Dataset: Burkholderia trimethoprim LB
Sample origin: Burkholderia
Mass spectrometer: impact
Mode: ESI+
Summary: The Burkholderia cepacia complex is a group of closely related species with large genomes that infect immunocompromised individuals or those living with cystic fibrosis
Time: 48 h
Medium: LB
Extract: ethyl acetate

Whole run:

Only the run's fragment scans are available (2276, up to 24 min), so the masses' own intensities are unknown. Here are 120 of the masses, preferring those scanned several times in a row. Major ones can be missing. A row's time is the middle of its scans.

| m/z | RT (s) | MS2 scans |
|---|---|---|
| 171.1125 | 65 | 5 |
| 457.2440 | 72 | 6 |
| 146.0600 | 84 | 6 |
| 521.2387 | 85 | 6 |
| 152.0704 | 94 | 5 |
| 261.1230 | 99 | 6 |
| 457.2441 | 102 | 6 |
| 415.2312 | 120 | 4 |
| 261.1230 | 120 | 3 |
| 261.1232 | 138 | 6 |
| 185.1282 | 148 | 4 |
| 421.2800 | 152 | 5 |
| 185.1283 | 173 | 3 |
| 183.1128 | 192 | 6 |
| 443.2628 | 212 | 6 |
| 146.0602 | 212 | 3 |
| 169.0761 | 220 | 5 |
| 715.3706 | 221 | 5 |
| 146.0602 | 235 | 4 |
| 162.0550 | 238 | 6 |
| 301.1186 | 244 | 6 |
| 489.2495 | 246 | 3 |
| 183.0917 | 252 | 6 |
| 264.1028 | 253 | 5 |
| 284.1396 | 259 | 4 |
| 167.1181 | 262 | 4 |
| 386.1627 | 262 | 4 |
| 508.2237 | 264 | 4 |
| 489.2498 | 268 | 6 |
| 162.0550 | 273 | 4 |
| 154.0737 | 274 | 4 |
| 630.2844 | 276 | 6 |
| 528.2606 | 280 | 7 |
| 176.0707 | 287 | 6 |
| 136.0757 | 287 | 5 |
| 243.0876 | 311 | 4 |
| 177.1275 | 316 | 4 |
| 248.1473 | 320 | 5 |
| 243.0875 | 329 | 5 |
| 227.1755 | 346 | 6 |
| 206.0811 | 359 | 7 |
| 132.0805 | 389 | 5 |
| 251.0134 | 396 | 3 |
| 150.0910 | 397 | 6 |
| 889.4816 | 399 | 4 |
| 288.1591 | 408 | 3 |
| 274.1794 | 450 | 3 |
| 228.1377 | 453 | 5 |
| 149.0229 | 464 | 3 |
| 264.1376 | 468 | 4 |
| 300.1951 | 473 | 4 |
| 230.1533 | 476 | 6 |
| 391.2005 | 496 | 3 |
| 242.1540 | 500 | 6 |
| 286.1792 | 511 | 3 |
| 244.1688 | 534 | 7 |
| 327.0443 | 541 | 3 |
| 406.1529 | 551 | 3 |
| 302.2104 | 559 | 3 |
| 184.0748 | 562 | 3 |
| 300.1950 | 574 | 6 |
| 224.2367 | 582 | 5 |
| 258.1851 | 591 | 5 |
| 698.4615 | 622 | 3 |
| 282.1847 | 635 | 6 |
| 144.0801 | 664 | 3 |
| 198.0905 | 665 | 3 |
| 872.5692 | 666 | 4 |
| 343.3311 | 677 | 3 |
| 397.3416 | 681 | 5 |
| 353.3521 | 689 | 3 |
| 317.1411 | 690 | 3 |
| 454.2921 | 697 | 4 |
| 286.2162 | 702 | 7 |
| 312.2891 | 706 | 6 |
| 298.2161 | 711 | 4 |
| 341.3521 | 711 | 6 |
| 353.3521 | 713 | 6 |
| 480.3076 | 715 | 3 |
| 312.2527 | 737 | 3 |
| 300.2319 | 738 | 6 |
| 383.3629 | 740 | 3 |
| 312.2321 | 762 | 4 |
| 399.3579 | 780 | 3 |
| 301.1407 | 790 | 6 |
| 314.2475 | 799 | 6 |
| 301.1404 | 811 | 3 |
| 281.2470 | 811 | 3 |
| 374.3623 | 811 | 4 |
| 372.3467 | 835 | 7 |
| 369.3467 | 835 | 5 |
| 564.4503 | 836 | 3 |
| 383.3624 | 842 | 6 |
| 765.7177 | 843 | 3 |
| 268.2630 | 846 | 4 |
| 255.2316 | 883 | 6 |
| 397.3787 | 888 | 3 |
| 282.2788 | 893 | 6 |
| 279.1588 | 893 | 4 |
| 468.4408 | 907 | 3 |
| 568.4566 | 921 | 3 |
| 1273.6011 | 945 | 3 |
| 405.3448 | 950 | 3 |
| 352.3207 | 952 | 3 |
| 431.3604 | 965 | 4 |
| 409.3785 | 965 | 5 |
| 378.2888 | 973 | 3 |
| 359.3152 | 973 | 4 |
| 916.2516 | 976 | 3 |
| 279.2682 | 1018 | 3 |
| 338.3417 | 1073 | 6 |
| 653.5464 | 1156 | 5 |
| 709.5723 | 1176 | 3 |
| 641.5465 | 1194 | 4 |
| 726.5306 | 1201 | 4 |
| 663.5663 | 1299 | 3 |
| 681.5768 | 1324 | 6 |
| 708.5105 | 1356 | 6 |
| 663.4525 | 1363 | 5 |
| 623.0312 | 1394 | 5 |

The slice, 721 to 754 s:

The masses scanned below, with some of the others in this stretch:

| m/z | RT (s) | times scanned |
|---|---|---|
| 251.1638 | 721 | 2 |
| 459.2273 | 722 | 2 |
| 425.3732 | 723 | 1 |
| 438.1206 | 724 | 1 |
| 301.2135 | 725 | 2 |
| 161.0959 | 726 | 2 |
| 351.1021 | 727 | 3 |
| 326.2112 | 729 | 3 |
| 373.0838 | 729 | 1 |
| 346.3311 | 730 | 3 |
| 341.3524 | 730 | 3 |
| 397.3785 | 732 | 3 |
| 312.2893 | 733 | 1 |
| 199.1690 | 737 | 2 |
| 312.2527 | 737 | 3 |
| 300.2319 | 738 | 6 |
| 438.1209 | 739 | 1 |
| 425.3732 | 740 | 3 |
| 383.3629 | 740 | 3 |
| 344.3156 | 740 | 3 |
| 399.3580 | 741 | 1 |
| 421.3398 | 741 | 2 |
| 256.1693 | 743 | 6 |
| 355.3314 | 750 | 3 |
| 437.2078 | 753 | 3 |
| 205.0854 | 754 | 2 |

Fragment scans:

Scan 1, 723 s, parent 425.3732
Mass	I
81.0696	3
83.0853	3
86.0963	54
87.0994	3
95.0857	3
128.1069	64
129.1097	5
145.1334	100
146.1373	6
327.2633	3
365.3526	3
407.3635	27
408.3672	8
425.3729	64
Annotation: Likely formula C25H48N2O3 ([M+H]+, ion C25H49N2O3+).
Peaks: 86.0963 C5H12N+; 128.1069 C7H14NO+; 145.1334 C7H17N2O+; 407.3635 C25H47N2O2+ (loss of H2O); 425.3729 precursor

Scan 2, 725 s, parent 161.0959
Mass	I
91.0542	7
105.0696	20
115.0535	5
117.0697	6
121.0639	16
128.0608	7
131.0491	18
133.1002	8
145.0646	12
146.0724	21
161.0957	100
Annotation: Composition C11H13O+; not identified further.
Peaks: 91.0542 C7H7+ (loss of C4H6O); 105.0696 C8H9+ (loss of C3H4O); 115.0535 C9H7+ (loss of C2H6O); 117.0697 C9H9+ (loss of C2H4O); 121.0639 C8H9O+ (loss of C3H4); 131.0491 C9H7O+ (loss of C2H6); 133.1002 C10H13+ (loss of CO); 145.0646 C10H9O+ (loss of CH4); 146.0724 C10H10O+•; 161.0957 precursor

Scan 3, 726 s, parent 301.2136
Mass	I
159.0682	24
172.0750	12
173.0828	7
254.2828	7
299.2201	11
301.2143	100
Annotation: Composition C18H30NaO2+; not identified further. Another ion of the same compound would help confirm this.

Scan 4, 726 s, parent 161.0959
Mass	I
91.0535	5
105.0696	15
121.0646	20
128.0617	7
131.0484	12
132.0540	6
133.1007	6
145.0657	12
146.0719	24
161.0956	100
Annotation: Composition C11H13O+; not identified further.
Peaks: 91.0535 C7H7+ (loss of C4H6O); 105.0696 C8H9+ (loss of C3H4O); 121.0646 C8H9O+ (loss of C3H4); 128.0617 C10H8+•; 131.0484 C9H7O+ (loss of C2H6); 133.1007 C10H13+ (loss of CO); 146.0719 C10H10O+•; 161.0956 precursor
Possible structures (probability): 2,8-dimethyl-3,4-dihydro-2H-chromen-4-ol, Cc1cccc2c1OC(C)CC2O as [M+H-H2O]+ (4%); 2,6-dimethyl-2H-chromene, Cc1ccc2c(c1)C=CC(C)O2 as [M+H]+ (3%); 2,7-dimethyl-2H-chromene, Cc1ccc2c(c1)OC(C)C=C2 as [M+H]+ (3%); Cc1ccc2c(c1)C(O)C(C)CO2 as [M+H-H2O]+ (in silico) (3%); other (87%)

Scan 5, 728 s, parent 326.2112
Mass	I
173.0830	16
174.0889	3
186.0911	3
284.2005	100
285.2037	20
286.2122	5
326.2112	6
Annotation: Likely formula C21H27NO2 ([M+H]+, ion C21H28NO2+). Likely class: Quinolines and derivatives.
Peaks: 173.0830 C11H11NO+•; 284.2005 C19H26NO+ (loss of C2H2O); 326.2112 precursor
Possible structures for C21H27NO2 [M+H]+ (probability): [3-methyl-2-[(E)-non-2-enyl]quinolin-4-yl] acetate, CCCCCCC=CCc1nc2ccccc2c(OC(C)=O)c1C (41%); other (59%)

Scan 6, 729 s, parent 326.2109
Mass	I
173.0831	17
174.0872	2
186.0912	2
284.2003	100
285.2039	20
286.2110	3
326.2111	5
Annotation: Likely formula C21H27NO2 ([M+H]+, ion C21H28NO2+). Likely class: Quinolines and derivatives.
Peaks: 173.0831 C11H11NO+•; 284.2003 C19H26NO+ (loss of C2H2O); 326.2111 precursor
Possible structures for C21H27NO2 [M+H]+ (probability): [3-methyl-2-[(E)-non-2-enyl]quinolin-4-yl] acetate, CCCCCCC=CCc1nc2ccccc2c(OC(C)=O)c1C (41%); other (59%)

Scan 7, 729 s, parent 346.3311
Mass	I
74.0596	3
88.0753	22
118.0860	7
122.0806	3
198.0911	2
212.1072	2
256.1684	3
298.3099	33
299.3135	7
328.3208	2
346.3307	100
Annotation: Composition C20H44NO3+; not identified further. Likely class: Organonitrogen compounds.
Peaks: 74.0596 C3H8NO+; 88.0753 C4H10NO+; 118.0860 C5H12NO2+; 122.0806 C4H12NO3+; 298.3099 C19H40NO+ (loss of CH4O2); 328.3208 C20H42NO2+ (loss of H2O); 346.3307 precursor
Possible structures for C20H44NO3 [M]+ (probability): CCCCCCCCCCCCCCCC[N+](O)(CCO)CCO (in silico) (18%); other (82%)

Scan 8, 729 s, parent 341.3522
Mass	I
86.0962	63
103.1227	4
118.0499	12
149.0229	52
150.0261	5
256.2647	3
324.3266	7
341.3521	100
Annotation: Likely formula C21H44N2O ([M+H]+, ion C21H45N2O+). Likely class: Fatty Acyls.
Peaks: 86.0962 C5H12N+; 103.1227 C5H15N2+; 256.2647 C16H34NO+ (loss of C5H11N); 324.3266 C21H42NO+ (loss of NH3); 341.3521 precursor
Possible structures for C21H44N2O [M+H]+ (probability): N-(5-aminopentyl)hexadecanamide, CCCCCCCCCCCCCCCC(=O)NCCCCCN (in silico) (12%); other (88%)

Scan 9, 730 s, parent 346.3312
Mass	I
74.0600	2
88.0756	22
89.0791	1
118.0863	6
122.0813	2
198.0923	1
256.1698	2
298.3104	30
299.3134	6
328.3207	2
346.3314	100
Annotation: Composition C20H44NO3+; not identified further. Likely class: Organonitrogen compounds.
Peaks: 74.0600 C3H8NO+; 88.0756 C4H10NO+; 118.0863 C5H12NO2+; 122.0813 C4H12NO3+; 298.3104 C19H40NO+ (loss of CH4O2); 328.3207 C20H42NO2+ (loss of H2O); 346.3314 precursor
Possible structures for C20H44NO3 [M]+ (probability): CCCCCCCCCCCCCCCC[N+](O)(CCO)CCO (in silico) (18%); other (82%)

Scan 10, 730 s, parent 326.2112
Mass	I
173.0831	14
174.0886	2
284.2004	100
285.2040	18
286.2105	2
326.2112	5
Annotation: Likely formula C21H27NO2 ([M+H]+, ion C21H28NO2+). Likely class: Quinolines and derivatives.
Peaks: 173.0831 C11H11NO+•; 284.2004 C19H26NO+ (loss of C2H2O); 326.2112 precursor
Possible structures for C21H27NO2 [M+H]+ (probability): [3-methyl-2-[(E)-non-2-enyl]quinolin-4-yl] acetate, CCCCCCC=CCc1nc2ccccc2c(OC(C)=O)c1C (41%); other (59%)

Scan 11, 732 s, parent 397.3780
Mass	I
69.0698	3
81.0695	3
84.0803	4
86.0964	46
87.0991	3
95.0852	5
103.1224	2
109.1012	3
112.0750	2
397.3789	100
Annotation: Likely formula C24H48N2O2 ([M+H]+, ion C24H49N2O2+).
Peaks: 69.0698 C5H9+; 81.0695 C6H9+; 84.0803 C5H10N+; 86.0964 C5H12N+; 95.0852 C7H11+; 103.1224 C5H15N2+; 109.1012 C8H13+; 112.0750 C6H10NO+; 397.3789 precursor

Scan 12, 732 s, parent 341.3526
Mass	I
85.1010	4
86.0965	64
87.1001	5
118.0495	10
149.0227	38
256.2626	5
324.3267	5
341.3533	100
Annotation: Likely formula C21H44N2O ([M+H]+, ion C21H45N2O+). Likely class: Fatty Acyls.
Peaks: 85.1010 C6H13+; 86.0965 C5H12N+; 256.2626 C16H34NO+ (loss of C5H11N); 324.3267 C21H42NO+ (loss of NH3); 341.3533 precursor
Possible structures for C21H44N2O [M+H]+ (probability): N-(5-aminopentyl)hexadecanamide, CCCCCCCCCCCCCCCC(=O)NCCCCCN (in silico) (12%); other (88%)

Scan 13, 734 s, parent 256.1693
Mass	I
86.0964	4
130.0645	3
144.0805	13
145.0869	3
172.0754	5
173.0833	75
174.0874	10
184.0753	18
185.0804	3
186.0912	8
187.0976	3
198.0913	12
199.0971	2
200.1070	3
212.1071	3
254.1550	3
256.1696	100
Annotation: Composition C17H22NO+; not identified further. Likely class: Quinolines and derivatives.
Peaks: 86.0964 C5H12N+ (loss of C12H10O); 144.0805 C10H10N+ (loss of C7H12O); 172.0754 C11H10NO+ (loss of C6H12); 173.0833 C11H11NO+•; 184.0753 C12H10NO+ (loss of C5H12); 186.0912 C12H12NO+ (loss of C5H10); 198.0913 C13H12NO+ (loss of C4H10); 212.1071 C14H14NO+ (loss of C3H8); 256.1696 precursor

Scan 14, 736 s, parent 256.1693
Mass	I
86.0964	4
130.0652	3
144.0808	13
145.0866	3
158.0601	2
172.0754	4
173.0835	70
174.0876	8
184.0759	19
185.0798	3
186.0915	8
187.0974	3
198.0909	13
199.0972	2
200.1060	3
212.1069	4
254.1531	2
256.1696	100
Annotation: Composition C17H22NO+; not identified further. Likely class: Quinolines and derivatives.
Peaks: 86.0964 C5H12N+ (loss of C12H10O); 144.0808 C10H10N+ (loss of C7H12O); 172.0754 C11H10NO+ (loss of C6H12); 173.0835 C11H11NO+•; 184.0759 C12H10NO+ (loss of C5H12); 186.0915 C12H12NO+ (loss of C5H10); 198.0909 C13H12NO+ (loss of C4H10); 212.1069 C14H14NO+ (loss of C3H8); 256.1696 precursor

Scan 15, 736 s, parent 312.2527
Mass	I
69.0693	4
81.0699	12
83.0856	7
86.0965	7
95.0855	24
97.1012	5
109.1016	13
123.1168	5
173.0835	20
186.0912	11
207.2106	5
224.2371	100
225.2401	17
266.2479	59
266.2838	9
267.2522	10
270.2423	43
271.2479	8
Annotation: Likely formula C18H33NO3 ([M+H]+, ion C18H34NO3+). Likely class: Carboxylic acids and derivatives.
Peaks: 69.0693 C5H9+; 81.0699 C6H9+; 83.0856 C6H11+; 86.0965 C5H12N+; 95.0855 C7H11+; 97.1012 C7H13+; 109.1016 C8H13+; 123.1168 C9H15+ (loss of C9H19NO3); 207.2106 C15H27+ (loss of C3H7NO3); 224.2371 C15H30N+ (loss of C3H4O3); 266.2479 C17H32NO+ (loss of CH2O2); 270.2423 C16H32NO2+ (loss of C2H2O)
Possible structures for C18H33NO3 [M+H]+ (probability): CCCCCCC=CCCCCCCC(NC(C)=O)C(=O)O (in silico) (16%); other (84%)

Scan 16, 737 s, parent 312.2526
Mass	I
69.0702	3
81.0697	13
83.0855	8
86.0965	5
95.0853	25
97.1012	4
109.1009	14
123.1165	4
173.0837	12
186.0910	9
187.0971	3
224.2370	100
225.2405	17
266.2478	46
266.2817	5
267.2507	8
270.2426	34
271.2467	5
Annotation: Likely formula C18H33NO3 ([M+H]+, ion C18H34NO3+). Likely class: Carboxylic acids and derivatives.
Peaks: 81.0697 C6H9+; 83.0855 C6H11+; 86.0965 C5H12N+; 95.0853 C7H11+; 97.1012 C7H13+; 109.1009 C8H13+; 123.1165 C9H15+ (loss of C9H19NO3); 224.2370 C15H30N+ (loss of C3H4O3); 266.2478 C17H32NO+ (loss of CH2O2); 270.2426 C16H32NO2+ (loss of C2H2O)
Possible structures for C18H33NO3 [M+H]+ (probability): CCCCCCC=CCCCCCCC(NC(C)=O)C(=O)O (in silico) (16%); other (84%)

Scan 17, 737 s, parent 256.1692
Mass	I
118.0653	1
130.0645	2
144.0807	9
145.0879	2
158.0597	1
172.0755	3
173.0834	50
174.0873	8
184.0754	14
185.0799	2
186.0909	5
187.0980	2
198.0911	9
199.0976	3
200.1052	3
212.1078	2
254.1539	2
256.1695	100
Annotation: 2-(2-Heptenyl)-3-methyl-4-quinolinol, C17H21NO, [M+H]+, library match (level 2). SMILES CCCCC=CCc1[nH]c2ccccc2c(=O)c1C. Class: Organoheterocyclic compounds > Quinolines and derivatives.
Peaks: 118.0653 C8H8N+ (loss of C9H14O); 130.0645 C9H8N+ (loss of C8H14O); 144.0807 C10H10N+ (loss of C7H12O); 158.0597 C10H8NO+ (loss of C7H14); 172.0755 C11H10NO+ (loss of C6H12); 173.0834 C11H11NO+•; 184.0754 C12H10NO+ (loss of C5H12); 186.0909 C12H12NO+ (loss of C5H10); 198.0911 C13H12NO+ (loss of C4H10); 212.1078 C14H14NO+ (loss of C3H8); 256.1695 precursor

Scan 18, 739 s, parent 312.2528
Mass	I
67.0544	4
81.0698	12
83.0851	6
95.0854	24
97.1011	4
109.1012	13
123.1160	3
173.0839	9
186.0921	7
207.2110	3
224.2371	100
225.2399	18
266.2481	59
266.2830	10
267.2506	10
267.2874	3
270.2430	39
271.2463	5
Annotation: Likely formula C18H33NO3 ([M+H]+, ion C18H34NO3+). Likely class: Carboxylic acids and derivatives.
Peaks: 81.0698 C6H9+; 83.0851 C6H11+; 95.0854 C7H11+; 109.1012 C8H13+; 224.2371 C15H30N+ (loss of C3H4O3); 266.2481 C17H32NO+ (loss of CH2O2); 270.2430 C16H32NO2+ (loss of C2H2O)
Possible structures for C18H33NO3 [M+H]+ (probability): CCCCCCC=CCCCCCCC(NC(C)=O)C(=O)O (in silico) (16%); other (84%)

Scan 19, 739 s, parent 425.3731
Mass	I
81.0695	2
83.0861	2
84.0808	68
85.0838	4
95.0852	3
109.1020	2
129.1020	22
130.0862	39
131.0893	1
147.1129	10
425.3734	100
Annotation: Likely formula C25H48N2O3 ([M+H]+, ion C25H49N2O3+). Likely class: Carboxylic acids and derivatives.
Peaks: 84.0808 C5H10N+; 95.0852 C7H11+; 129.1020 C6H13N2O+; 130.0862 C6H12NO2+; 147.1129 C6H15N2O2+; 425.3734 precursor

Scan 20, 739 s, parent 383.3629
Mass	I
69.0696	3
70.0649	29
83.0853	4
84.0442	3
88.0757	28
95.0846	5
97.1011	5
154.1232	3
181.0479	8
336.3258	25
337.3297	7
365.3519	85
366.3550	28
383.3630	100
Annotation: Likely formula C23H46N2O2 ([M+H]+, ion C23H47N2O2+).
Peaks: 70.0649 C4H8N+; 83.0853 C6H11+; 84.0442 C4H6NO+; 88.0757 C4H10NO+; 95.0846 C7H11+; 97.1011 C7H13+; 336.3258 C22H42NO+ (loss of CH5NO); 365.3519 C23H45N2O+ (loss of H2O); 383.3630 precursor

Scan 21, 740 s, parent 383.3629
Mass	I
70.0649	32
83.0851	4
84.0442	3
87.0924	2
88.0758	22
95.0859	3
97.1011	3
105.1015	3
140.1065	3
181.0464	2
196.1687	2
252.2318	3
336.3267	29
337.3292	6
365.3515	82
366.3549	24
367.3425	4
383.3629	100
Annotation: Likely formula C23H46N2O2 ([M+H]+, ion C23H47N2O2+).
Peaks: 70.0649 C4H8N+; 83.0851 C6H11+; 88.0758 C4H10NO+; 97.1011 C7H13+; 105.1015 C4H13N2O+; 336.3267 C22H42NO+ (loss of CH5NO); 365.3515 C23H45N2O+ (loss of H2O); 383.3629 precursor

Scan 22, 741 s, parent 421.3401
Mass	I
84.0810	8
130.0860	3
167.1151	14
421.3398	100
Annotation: Ion formula probably C23H46N2NaO3+.
Peaks: 84.0810 C5H10N+; 130.0860 C6H12NO2+; 167.1151 C7H16N2NaO+; 421.3398 precursor

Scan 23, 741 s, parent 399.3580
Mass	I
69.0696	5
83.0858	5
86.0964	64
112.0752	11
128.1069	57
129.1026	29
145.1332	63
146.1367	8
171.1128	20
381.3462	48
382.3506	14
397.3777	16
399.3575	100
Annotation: Likely formula C23H46N2O3 ([M+H]+, ion C23H47N2O3+).
Peaks: 69.0696 C5H9+; 83.0858 C6H11+; 86.0964 C5H12N+; 112.0752 C6H10NO+; 128.1069 C7H14NO+; 129.1026 C6H13N2O+; 145.1332 C7H17N2O+; 171.1128 C8H15N2O2+; 381.3462 C23H45N2O2+ (loss of H2O); 399.3575 precursor
Possible structures for C23H46N2O3 [M+H]+ (probability): CCCCCCCCCCCCCCC(O)C(=O)NCCCCCNC(C)=O (in silico) (11%); CCCCCCCCCCCCCC(O)CC(=O)NCCCCCNC(C)=O (in silico) (7%); other (82%)

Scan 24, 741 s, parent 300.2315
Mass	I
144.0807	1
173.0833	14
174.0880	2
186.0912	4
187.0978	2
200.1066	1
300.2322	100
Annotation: Likely formula C20H29NO ([M+H]+, ion C20H30NO+). Likely class: Quinolines and derivatives.
Peaks: 144.0807 C10H10N+ (loss of C10H20O); 173.0833 C11H11NO+•; 186.0912 C12H12NO+ (loss of C8H18); 200.1066 C13H14NO+ (loss of C7H16); 300.2322 precursor
Possible structures for C20H29NO [M+H]+ (probability): 2-decyl-3-methyl-1H-quinolin-4-one, CCCCCCCCCCc1[nH]c2ccccc2c(=O)c1C (in silico) (19%); 2-Undecyl-4(1H)-quinolinone, CCCCCCCCCCCc1cc(=O)c2ccccc2[nH]1 (4%); CCCCCCCCCCc1cc(OC)c2ccccc2n1 (4%); 2-(6,7-dimethyloctyl)-3-methyl-1H-quinolin-4-one, Cc1c(CCCCCC(C)C(C)C)[nH]c2ccccc2c1=O (4%); 1-methyl-2-n-decylquinolin-4(1h)-one, CCCCCCCCCCc1cc(=O)c2ccccc2n1C (3%); other (66%)

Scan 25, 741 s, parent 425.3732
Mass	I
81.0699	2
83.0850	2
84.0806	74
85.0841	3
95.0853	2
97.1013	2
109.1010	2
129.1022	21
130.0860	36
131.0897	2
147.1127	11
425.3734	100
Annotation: Likely formula C25H48N2O3 ([M+H]+, ion C25H49N2O3+). Likely class: Carboxylic acids and derivatives.
Peaks: 84.0806 C5H10N+; 129.1022 C6H13N2O+; 130.0860 C6H12NO2+; 147.1127 C6H15N2O2+; 425.3734 precursor

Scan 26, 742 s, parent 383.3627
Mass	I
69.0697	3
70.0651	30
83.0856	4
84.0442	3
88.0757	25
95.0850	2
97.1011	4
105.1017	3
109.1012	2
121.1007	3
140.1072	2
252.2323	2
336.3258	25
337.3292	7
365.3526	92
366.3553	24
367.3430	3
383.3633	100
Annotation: Likely formula C23H46N2O2 ([M+H]+, ion C23H47N2O2+).
Peaks: 70.0651 C4H8N+; 83.0856 C6H11+; 88.0757 C4H10NO+; 336.3258 C22H42NO+ (loss of CH5NO); 365.3526 C23H45N2O+ (loss of H2O); 383.3633 precursor

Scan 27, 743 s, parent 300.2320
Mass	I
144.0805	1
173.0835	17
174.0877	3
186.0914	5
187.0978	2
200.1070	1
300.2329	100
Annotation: Likely formula C20H29NO ([M+H]+, ion C20H30NO+). Likely class: Quinolines and derivatives.
Peaks: 144.0805 C10H10N+ (loss of C10H20O); 173.0835 C11H11NO+•; 186.0914 C12H12NO+ (loss of C8H18); 200.1070 C13H14NO+ (loss of C7H16); 300.2329 precursor
Possible structures for C20H29NO [M+H]+ (probability): 2-decyl-3-methyl-1H-quinolin-4-one, CCCCCCCCCCc1[nH]c2ccccc2c(=O)c1C (in silico) (19%); 2-Undecyl-4(1H)-quinolinone, CCCCCCCCCCCc1cc(=O)c2ccccc2[nH]1 (4%); CCCCCCCCCCc1cc(OC)c2ccccc2n1 (4%); 2-(6,7-dimethyloctyl)-3-methyl-1H-quinolin-4-one, Cc1c(CCCCCC(C)C(C)C)[nH]c2ccccc2c1=O (4%); 1-methyl-2-n-decylquinolin-4(1h)-one, CCCCCCCCCCc1cc(=O)c2ccccc2n1C (3%); other (66%)

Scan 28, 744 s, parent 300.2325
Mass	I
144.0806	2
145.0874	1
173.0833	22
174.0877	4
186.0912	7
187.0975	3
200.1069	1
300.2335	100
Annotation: Likely formula C20H29NO ([M+H]+, ion C20H30NO+). Likely class: Quinolines and derivatives.
Peaks: 144.0806 C10H10N+ (loss of C10H20O); 173.0833 C11H11NO+•; 186.0912 C12H12NO+ (loss of C8H18); 200.1069 C13H14NO+ (loss of C7H16); 300.2335 precursor
Possible structures for C20H29NO [M+H]+ (probability): 2-decyl-3-methyl-1H-quinolin-4-one, CCCCCCCCCCc1[nH]c2ccccc2c(=O)c1C (in silico) (19%); 2-Undecyl-4(1H)-quinolinone, CCCCCCCCCCCc1cc(=O)c2ccccc2[nH]1 (4%); CCCCCCCCCCc1cc(OC)c2ccccc2n1 (4%); 2-(6,7-dimethyloctyl)-3-methyl-1H-quinolin-4-one, Cc1c(CCCCCC(C)C(C)C)[nH]c2ccccc2c1=O (4%); 1-methyl-2-n-decylquinolin-4(1h)-one, CCCCCCCCCCc1cc(=O)c2ccccc2n1C (3%); other (66%)

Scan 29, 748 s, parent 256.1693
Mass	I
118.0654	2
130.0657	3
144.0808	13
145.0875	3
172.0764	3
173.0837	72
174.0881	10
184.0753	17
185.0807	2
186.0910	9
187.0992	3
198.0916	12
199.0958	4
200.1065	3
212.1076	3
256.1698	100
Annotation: Composition C17H22NO+; not identified further. Likely class: Quinolines and derivatives.
Peaks: 144.0808 C10H10N+ (loss of C7H12O); 172.0764 C11H10NO+ (loss of C6H12); 173.0837 C11H11NO+•; 184.0753 C12H10NO+ (loss of C5H12); 186.0910 C12H12NO+ (loss of C5H10); 198.0916 C13H12NO+ (loss of C4H10); 200.1065 C13H14NO+ (loss of C4H8); 212.1076 C14H14NO+ (loss of C3H8); 256.1698 precursor

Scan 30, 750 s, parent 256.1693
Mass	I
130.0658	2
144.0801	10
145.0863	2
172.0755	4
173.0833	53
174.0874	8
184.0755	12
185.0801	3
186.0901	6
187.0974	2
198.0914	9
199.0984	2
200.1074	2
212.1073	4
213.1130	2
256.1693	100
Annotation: Composition C17H22NO+; not identified further. Likely class: Quinolines and derivatives.
Peaks: 144.0801 C10H10N+ (loss of C7H12O); 172.0755 C11H10NO+ (loss of C6H12); 173.0833 C11H11NO+•; 184.0755 C12H10NO+ (loss of C5H12); 186.0901 C12H12NO+ (loss of C5H10); 198.0914 C13H12NO+ (loss of C4H10); 212.1073 C14H14NO+ (loss of C3H8); 256.1693 precursor

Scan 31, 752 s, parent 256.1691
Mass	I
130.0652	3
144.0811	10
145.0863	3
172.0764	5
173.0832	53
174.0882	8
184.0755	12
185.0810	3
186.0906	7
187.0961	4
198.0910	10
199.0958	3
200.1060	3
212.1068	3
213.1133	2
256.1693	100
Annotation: Composition C17H22NO+; not identified further. Likely class: Quinolines and derivatives.
Peaks: 130.0652 C9H8N+ (loss of C8H14O); 144.0811 C10H10N+ (loss of C7H12O); 172.0764 C11H10NO+ (loss of C6H12); 173.0832 C11H11NO+•; 184.0755 C12H10NO+ (loss of C5H12); 186.0906 C12H12NO+ (loss of C5H10); 198.0910 C13H12NO+ (loss of C4H10); 200.1060 C13H14NO+ (loss of C4H8); 212.1068 C14H14NO+ (loss of C3H8); 256.1693 precursor

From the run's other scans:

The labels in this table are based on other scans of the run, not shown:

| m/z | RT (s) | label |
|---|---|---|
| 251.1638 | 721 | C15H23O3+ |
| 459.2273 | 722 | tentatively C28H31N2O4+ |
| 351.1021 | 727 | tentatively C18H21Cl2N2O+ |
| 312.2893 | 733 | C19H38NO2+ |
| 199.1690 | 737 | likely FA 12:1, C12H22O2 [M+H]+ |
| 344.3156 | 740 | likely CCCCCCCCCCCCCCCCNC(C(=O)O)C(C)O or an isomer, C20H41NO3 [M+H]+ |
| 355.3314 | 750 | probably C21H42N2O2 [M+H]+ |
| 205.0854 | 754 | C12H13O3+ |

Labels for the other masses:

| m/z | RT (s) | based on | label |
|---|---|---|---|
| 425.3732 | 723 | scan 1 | probably C25H48N2O3 [M+H]+ |
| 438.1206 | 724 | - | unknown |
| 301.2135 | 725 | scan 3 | probably C18H30NaO2+ |
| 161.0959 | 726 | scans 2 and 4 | C11H13O+ |
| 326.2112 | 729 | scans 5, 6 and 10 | probably C21H27NO2 [M+H]+ |
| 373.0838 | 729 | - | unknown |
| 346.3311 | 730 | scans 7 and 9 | C20H44NO3+ |
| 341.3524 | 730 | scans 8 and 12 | probably C21H44N2O [M+H]+ |
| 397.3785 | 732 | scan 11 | probably C24H48N2O2 [M+H]+ |
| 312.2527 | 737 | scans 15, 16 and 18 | probably C18H33NO3 [M+H]+ |
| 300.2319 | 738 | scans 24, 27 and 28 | probably C20H29NO [M+H]+ |
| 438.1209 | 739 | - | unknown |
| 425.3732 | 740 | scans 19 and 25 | probably C25H48N2O3 [M+H]+ |
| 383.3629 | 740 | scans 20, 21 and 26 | probably C23H46N2O2 [M+H]+ |
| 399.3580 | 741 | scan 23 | probably C23H46N2O3 [M+H]+ |
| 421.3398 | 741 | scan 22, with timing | probably [M+Na]+ of the molecule that gives 399.3580 (C23H46N2O3) |
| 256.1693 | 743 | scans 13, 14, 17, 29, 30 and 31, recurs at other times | putatively 2-(2-Heptenyl)-3-methyl-4-quinolinol, C17H21NO [M+H]+ (perhaps background, or a peak's tail) |
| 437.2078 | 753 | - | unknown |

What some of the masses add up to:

- At 741 s, 2 masses probably come from one molecule, C23H46N2O3: 399.3580 [M+H]+ and 421.3398 [M+Na]+.